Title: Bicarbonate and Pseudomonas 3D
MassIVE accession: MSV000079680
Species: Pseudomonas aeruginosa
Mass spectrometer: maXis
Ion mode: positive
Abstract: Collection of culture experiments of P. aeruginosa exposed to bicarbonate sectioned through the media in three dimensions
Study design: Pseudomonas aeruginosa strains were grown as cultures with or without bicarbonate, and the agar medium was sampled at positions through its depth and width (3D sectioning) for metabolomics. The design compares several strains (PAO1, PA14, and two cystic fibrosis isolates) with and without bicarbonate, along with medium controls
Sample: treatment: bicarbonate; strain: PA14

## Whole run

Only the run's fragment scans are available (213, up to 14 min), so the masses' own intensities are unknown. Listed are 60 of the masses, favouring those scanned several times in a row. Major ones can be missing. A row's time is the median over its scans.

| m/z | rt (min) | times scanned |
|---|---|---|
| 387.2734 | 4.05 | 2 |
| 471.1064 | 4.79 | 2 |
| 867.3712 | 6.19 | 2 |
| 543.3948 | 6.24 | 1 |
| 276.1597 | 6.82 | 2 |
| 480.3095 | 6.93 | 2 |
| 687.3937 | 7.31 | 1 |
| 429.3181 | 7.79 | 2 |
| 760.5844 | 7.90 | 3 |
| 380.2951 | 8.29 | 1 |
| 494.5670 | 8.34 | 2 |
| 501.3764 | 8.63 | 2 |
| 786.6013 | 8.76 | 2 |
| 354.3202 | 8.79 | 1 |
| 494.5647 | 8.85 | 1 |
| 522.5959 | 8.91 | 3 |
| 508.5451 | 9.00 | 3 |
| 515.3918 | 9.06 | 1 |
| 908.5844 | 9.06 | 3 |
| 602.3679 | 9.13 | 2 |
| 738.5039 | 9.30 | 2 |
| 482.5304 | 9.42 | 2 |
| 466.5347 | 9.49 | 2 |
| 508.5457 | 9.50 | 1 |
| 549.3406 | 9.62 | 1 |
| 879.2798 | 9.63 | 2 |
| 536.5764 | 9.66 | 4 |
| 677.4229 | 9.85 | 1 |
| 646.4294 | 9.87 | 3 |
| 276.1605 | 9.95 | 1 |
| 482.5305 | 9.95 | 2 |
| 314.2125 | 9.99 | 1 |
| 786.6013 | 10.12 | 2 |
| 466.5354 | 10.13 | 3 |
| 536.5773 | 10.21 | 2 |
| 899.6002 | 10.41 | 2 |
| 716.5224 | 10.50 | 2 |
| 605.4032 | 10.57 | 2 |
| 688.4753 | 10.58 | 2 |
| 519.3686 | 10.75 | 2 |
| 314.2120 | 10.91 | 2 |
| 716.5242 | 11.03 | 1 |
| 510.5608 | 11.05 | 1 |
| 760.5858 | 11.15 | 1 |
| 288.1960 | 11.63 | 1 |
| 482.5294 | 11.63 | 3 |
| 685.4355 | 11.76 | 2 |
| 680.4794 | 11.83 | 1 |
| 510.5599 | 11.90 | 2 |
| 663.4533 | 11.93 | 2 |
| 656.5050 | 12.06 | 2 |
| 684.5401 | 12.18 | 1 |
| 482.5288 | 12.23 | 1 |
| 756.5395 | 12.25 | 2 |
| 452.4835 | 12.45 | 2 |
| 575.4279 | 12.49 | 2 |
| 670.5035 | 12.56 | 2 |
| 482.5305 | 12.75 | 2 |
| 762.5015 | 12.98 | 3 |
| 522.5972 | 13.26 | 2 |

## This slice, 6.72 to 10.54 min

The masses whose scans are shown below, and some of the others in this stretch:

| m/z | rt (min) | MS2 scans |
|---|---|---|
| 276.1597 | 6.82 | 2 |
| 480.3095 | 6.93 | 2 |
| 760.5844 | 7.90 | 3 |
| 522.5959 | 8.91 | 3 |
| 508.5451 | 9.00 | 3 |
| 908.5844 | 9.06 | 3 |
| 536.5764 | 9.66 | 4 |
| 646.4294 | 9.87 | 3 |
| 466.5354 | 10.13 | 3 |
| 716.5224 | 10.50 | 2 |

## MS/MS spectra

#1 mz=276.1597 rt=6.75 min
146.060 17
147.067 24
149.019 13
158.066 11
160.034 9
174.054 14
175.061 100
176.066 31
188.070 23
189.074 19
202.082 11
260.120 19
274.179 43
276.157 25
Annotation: C16H22NO3+; most likely C16H21NO3 as [M+H]+. No structure assigned.
Peaks:
- 146.060: C9H8NO+
- 147.067: C9H9NO+•
- 174.054: C10H8NO2+
- 175.061: C10H9NO2+•
- 188.070: C11H10NO2+ (C5H12O lost)
- 276.157: C16H22NO3+ precursor

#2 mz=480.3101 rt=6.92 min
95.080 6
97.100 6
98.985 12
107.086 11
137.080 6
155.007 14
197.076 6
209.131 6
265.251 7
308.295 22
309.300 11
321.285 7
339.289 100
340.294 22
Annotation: LPE 18:1, C23H46NO7P, [M+H]+; lysophosphatidylethanolamine by its class-specific fragments.
Peaks:
- 97.100: C7H13+
- 98.985: H4O4P+
- 107.086: C8H11+
- 137.080: C5H13O4+
- 265.251: C18H33O+
- 308.295: C20H38NO+
- 339.289: C21H39O3+

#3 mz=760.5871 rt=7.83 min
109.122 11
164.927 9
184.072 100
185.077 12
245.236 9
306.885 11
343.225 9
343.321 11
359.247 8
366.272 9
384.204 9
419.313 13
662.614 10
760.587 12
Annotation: [M+H]+ of PC 34:1, C42H82NO8P (rule-based lipid annotation).
Peaks:
- 184.072: C5H15NO4P+
- 343.321: C21H43O3+
- 760.587: C42H83NO8P+ precursor

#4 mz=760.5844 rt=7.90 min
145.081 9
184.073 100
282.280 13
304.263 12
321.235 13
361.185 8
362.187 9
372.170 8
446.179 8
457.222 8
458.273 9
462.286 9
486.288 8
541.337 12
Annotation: Fragments are those of a phosphatidylcholine. Mass fits PC 34:1, C42H82NO8P, as [M+H]+.
Peaks:
- 184.073: C5H15NO4P+
- 282.280: C18H36NO+
- 304.263: C20H34NO+

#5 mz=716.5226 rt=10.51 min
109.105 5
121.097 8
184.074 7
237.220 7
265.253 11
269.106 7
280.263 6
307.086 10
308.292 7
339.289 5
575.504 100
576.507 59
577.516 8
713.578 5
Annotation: The ion is C39H75NO8P+. Likely class: Glycerophospholipids.
Peaks:
- 237.220: C16H29O+
- 265.253: C18H33O+
- 280.263: C18H34NO+
- 308.292: C20H38NO+
- 339.289: C21H39O3+
- 575.504: C37H67O4+
- 576.507: C33H71NO4P+
- 577.516: C37H69O4+

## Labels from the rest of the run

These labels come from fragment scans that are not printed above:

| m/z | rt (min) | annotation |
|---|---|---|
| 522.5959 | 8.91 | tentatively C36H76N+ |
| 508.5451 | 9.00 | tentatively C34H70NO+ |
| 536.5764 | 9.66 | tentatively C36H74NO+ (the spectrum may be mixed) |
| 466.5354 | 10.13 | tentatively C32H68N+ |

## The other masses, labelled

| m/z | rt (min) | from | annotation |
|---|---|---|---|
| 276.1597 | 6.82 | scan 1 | probably C16H21NO3 [M+H]+ |
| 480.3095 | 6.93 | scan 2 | LPE 18:1, C23H46NO7P [M+H]+ |
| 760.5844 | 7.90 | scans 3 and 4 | PC 34:1, C42H82NO8P [M+H]+ |
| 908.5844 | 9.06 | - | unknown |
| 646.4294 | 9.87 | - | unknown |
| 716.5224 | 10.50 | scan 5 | C39H75NO8P+ |